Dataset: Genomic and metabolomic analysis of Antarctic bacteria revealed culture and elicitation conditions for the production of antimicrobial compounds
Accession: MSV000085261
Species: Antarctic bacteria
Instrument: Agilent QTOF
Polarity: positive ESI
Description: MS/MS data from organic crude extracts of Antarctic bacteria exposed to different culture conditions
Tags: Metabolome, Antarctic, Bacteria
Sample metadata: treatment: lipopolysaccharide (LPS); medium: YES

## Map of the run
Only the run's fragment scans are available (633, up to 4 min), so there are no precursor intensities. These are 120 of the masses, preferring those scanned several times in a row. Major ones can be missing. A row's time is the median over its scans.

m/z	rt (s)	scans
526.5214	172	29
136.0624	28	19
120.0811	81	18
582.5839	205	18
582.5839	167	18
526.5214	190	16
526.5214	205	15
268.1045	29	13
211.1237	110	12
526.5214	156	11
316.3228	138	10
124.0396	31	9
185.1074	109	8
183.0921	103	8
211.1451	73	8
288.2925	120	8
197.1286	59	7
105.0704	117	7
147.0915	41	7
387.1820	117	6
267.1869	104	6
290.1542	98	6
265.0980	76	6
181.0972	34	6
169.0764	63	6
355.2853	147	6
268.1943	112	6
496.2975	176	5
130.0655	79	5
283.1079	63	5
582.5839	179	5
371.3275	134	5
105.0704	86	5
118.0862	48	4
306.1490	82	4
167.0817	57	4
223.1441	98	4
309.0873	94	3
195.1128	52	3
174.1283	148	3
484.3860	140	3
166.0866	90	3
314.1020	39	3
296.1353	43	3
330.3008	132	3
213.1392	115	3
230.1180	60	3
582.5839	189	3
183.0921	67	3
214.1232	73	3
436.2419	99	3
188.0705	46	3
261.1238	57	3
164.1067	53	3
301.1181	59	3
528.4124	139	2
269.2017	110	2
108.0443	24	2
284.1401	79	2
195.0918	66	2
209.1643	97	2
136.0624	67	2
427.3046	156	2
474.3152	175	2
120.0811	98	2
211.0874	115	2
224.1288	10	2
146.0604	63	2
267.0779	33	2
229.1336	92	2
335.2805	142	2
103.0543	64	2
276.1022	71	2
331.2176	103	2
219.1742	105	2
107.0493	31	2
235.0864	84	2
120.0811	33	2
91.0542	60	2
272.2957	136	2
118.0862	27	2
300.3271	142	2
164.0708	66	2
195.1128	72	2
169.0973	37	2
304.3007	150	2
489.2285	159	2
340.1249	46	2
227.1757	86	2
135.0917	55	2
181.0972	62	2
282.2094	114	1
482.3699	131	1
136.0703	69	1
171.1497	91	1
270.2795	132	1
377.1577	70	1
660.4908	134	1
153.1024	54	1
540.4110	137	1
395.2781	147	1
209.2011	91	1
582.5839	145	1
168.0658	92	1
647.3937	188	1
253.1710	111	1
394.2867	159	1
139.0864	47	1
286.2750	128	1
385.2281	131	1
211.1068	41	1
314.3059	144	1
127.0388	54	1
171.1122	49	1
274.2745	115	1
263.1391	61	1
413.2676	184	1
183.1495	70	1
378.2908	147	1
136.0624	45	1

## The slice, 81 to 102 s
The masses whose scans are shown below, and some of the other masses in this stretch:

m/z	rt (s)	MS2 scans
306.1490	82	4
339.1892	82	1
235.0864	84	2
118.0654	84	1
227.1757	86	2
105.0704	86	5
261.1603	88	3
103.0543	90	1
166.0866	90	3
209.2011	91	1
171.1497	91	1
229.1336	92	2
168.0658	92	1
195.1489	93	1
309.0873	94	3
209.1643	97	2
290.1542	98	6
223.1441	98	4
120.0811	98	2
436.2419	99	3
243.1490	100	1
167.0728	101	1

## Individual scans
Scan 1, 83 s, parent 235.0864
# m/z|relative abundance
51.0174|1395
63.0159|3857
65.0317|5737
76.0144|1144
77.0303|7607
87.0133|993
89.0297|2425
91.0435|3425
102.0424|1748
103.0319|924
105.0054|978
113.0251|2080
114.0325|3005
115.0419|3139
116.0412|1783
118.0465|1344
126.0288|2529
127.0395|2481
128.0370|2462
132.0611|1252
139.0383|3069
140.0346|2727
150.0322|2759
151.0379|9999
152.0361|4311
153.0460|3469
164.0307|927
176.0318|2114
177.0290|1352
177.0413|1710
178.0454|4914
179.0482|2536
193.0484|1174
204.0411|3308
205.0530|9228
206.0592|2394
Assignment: Best ion formula, uncertain: C15H11N2O+. A better scan would help confirm this. Much of the strong signal is not assigned to this ion.

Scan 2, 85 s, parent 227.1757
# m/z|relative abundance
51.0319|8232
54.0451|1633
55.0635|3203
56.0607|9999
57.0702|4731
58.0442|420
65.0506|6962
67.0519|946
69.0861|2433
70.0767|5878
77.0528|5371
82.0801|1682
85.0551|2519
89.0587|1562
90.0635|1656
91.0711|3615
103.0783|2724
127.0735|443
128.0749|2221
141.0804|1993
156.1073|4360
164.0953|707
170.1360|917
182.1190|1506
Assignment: Best ion formula, uncertain: C12H23N2O2+. A better scan would help confirm this. Much of the strong signal is not assigned to this ion.

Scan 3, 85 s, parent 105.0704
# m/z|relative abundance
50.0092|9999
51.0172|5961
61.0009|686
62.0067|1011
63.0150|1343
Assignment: The ion is C8H9+. Much of the strong signal is not assigned to this ion.

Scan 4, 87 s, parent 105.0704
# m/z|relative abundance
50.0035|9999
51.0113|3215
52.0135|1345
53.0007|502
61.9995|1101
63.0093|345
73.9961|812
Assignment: Best ion formula, uncertain: C8H9+. Much of the strong signal is not assigned to this ion.

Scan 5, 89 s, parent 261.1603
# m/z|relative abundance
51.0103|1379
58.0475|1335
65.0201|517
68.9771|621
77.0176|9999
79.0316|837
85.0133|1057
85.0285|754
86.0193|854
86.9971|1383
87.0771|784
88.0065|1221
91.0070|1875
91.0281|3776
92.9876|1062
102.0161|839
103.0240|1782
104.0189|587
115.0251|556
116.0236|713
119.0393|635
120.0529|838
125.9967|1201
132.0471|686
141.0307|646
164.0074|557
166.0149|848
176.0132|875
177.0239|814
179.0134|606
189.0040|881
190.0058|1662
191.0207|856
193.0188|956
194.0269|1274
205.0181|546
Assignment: Best ion formula, uncertain: C15H21N2O2+. A better scan would help confirm this. Much of the strong signal is not assigned to this ion.

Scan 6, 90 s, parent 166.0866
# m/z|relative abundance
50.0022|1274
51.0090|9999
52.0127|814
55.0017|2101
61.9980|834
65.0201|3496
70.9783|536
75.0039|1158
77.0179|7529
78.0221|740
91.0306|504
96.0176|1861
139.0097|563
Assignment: C9H12NO2+; most likely C9H11NO2 as [M+H]+. No structure assigned. Much of the strong signal is not assigned to this ion.

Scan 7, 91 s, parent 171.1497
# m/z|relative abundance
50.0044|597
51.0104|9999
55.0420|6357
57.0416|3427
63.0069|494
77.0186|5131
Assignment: C9H19N2O+; most likely C9H18N2O as [M+H]+. No structure assigned. A better scan would help confirm this.
Candidates for C9H18N2O [M+H]+, with the chance of each:
- 3-Cyclohexyl-1,1-dimethylurea, CN(C)C(=O)NC1CCCCC1: 24%
- other: 76%

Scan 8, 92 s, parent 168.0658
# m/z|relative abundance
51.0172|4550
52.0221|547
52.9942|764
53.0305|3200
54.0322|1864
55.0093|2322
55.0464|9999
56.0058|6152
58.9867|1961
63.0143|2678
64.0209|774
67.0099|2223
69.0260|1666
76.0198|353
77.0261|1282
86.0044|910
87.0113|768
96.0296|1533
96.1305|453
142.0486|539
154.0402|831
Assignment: Best ion formula, uncertain: C8H10NO3+. A better scan would help confirm this. Much of the strong signal is not assigned to this ion.

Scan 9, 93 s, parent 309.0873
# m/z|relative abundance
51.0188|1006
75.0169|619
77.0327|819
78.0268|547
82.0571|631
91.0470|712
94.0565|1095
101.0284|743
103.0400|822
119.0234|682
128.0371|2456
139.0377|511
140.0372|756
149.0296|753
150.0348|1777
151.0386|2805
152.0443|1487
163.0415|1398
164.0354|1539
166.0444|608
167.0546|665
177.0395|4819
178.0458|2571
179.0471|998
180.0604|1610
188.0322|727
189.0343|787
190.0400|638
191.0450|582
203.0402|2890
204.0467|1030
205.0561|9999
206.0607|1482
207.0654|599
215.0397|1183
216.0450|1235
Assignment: The ion is C17H13N2O4+. A better scan would help confirm this. Much of the strong signal is not assigned to this ion.

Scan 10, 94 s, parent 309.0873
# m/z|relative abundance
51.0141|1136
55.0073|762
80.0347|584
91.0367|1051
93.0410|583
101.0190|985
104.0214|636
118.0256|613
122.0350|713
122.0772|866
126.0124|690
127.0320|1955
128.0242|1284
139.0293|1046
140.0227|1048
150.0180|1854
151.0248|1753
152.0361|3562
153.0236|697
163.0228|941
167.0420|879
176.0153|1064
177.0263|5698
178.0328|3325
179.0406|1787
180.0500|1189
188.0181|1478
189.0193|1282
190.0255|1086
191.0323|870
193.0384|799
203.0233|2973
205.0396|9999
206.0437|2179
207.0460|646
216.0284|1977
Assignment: C17H13N2O4+; most likely C17H12N2O4 as [M+H]+. No structure assigned. A better scan would help confirm this.
Candidates for C17H12N2O4 [M+H]+, with the chance of each:
- Flazin, O=C(O)c1cc2c([nH]c3ccccc32)c(-c2ccc(CO)o2)n1: 32%
- O=C(O)C(=Cc1c[nH]c2ncccc12)c1ccc2c(c1)OCO2: 3%
- other: 65%
Annotated peaks:
- 150.0180 C7H4NO3+ (loss of C10H9NO)
- 191.0323 C10H7O4+ (loss of C7H6N2)
- 216.0284 C11H6NO4+ (loss of C6H7N)

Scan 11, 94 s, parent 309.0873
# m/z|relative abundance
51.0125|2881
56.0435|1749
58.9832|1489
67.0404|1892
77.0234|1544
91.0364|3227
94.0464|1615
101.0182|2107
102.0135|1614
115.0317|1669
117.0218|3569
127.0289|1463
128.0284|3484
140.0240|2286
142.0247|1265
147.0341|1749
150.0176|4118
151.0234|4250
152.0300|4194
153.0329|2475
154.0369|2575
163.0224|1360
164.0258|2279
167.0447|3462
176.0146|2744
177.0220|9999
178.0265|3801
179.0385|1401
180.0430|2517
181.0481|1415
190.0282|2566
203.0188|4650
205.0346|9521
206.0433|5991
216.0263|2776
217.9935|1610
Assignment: Tentatively COC(=O)C1(O)c2ccccc2N=C2C(=O)c3ccccc3N21 (C17H12N2O4, [M+H]+). A better scan would help confirm this.
Candidates for C17H12N2O4 [M+H]+, with the chance of each:
- COC(=O)C1(O)c2ccccc2N=C2C(=O)c3ccccc3N21: 63%
- other: 37%
Annotated peaks:
- 77.0234 C2H5O3+
- 150.0176 C7H4NO3+ (loss of C10H9NO)
- 167.0447 C7H7N2O3+ (loss of C10H6O)
- 181.0481 C9H9O4+ (loss of C8H4N2)
- 206.0433 C10H8NO4+ (loss of C7H5N)
- 216.0263 C11H6NO4+ (loss of C6H7N)

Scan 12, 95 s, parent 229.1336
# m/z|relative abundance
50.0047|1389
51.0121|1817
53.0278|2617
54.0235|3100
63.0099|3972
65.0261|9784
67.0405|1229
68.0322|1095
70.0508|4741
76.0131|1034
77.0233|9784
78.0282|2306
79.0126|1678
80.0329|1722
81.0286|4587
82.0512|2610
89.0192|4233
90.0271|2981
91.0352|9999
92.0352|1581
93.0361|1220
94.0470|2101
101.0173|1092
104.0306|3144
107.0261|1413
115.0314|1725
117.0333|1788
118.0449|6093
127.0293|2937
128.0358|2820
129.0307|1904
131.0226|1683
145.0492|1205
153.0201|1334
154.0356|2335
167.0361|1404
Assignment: Best ion formula, uncertain: C14H17N2O+. A better scan would help confirm this. Much of the strong signal is not assigned to this ion.

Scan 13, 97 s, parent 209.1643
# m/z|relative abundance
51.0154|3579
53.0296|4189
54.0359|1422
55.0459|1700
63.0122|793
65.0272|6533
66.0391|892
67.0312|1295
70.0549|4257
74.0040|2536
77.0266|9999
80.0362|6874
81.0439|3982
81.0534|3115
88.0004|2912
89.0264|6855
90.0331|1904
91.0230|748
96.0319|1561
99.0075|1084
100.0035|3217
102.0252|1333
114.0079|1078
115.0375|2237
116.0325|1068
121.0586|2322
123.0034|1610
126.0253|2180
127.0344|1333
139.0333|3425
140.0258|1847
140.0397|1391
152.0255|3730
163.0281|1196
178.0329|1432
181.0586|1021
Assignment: Best ion formula, uncertain: C12H21N2O+. Another ion of the same compound would help confirm this. Much of the strong signal is not assigned to this ion.

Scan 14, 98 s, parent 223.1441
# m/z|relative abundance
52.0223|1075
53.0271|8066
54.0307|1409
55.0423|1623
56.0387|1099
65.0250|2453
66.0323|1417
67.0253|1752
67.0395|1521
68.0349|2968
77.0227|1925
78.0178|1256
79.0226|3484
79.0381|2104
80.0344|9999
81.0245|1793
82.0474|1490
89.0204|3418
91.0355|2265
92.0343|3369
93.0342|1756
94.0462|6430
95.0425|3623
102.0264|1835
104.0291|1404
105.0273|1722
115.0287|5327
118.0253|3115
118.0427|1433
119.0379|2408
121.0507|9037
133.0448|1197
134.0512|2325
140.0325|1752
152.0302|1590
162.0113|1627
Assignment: Best ion formula, uncertain: C12H19N2O2+. A better scan would help confirm this. Much of the strong signal is not assigned to this ion.

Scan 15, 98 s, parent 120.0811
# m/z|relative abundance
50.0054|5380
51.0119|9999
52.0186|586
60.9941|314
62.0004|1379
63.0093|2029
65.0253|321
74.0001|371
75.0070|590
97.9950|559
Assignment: The ion is C8H10N+. A better scan would help confirm this. Much of the strong signal is not assigned to this ion.

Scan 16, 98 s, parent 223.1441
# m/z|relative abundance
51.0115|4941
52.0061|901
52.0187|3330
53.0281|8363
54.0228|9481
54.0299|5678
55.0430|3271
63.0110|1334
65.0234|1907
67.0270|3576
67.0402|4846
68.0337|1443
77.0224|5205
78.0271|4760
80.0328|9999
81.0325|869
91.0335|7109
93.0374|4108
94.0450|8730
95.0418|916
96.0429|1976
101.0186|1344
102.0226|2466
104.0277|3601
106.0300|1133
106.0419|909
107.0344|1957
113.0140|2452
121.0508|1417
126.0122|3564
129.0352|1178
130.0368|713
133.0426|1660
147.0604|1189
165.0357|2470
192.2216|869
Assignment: Best ion formula, uncertain: C12H19N2O2+. A better scan would help confirm this. Much of the strong signal is not assigned to this ion.

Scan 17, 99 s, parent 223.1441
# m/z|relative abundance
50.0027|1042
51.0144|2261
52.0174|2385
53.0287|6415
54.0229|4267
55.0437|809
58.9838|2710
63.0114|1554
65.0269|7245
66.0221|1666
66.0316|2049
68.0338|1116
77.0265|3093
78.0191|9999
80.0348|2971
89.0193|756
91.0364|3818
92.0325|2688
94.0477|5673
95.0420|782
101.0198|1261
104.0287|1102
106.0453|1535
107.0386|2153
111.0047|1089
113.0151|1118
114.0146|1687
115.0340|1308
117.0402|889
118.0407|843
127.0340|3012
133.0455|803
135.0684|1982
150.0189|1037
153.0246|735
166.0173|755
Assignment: Best ion formula, uncertain: C12H19N2O2+. A better scan would help confirm this. Much of the strong signal is not assigned to this ion.

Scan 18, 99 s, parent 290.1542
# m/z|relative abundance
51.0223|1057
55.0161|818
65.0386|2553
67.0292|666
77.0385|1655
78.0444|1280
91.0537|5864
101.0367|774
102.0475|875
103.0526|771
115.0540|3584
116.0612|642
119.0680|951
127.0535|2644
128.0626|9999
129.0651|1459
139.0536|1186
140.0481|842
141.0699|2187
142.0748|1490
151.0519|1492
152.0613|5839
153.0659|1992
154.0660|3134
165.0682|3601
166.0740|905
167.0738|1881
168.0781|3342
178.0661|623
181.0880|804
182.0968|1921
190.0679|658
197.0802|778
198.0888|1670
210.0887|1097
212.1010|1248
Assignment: Candidate ion formulas, none certain: C20H20NO+, score 0.78. Top candidate: [M+H]+ of C20H19NO. If C20H20NO+: assigned product ions: 210.0887 C14H12NO+, 198.0888 C13H12NO+, 182.0968 C13H12N+, 178.0661 C13H8N+, 165.0682 C13H9+, 154.0660 C11H8N+, 141.0699 C11H9+, 140.0481 C10H6N+, 139.0536 C11H7+, 127.0535 C10H7+, 115.0540 C9H7+, 103.0526 C8H7+, 101.0367 C8H5+, 91.0537 C7H7+, 77.0385 C6H5+, 65.0386 C5H5+, 55.0161 C3H3O+, 51.0223 C4H3+. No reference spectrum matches.

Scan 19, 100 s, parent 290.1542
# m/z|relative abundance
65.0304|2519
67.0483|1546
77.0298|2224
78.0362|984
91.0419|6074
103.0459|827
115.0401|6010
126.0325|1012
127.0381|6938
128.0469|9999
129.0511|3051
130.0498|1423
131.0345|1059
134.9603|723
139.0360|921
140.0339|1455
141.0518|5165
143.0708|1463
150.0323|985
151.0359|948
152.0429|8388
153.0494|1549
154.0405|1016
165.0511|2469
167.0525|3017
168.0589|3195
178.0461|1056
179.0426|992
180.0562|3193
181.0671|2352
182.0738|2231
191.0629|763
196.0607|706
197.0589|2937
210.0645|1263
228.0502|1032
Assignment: Formula: undetermined. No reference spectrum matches.

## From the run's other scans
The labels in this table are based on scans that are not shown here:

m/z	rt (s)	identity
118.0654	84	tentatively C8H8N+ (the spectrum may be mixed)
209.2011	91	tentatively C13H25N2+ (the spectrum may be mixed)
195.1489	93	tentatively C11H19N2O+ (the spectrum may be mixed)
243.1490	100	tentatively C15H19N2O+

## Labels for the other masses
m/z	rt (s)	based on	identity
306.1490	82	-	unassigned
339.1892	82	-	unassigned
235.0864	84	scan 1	tentatively C15H11N2O+ (the spectrum may be mixed)
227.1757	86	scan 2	tentatively C12H23N2O2+ (the spectrum may be mixed)
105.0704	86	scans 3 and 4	probably C8H9+ (the spectrum may be mixed)
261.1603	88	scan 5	tentatively C15H21N2O2+ (the spectrum may be mixed)
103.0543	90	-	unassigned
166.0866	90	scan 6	probably C9H11NO2 [M+H]+ (the spectrum may be mixed)
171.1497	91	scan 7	probably C9H18N2O [M+H]+
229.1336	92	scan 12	tentatively C14H17N2O+ (the spectrum may be mixed)
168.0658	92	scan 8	tentatively C8H10NO3+ (the spectrum may be mixed)
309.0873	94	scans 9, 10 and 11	tentatively COC(=O)C1(O)c2ccccc2N=C2C(=O)c3ccccc3N21, C17H12N2O4 [M+H]+
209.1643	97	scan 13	tentatively C12H21N2O+ (the spectrum may be mixed)
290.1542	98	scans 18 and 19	unassigned
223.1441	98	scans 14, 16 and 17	tentatively C12H19N2O2+ (the spectrum may be mixed)
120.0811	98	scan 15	probably C8H10N+ (the spectrum may be mixed)
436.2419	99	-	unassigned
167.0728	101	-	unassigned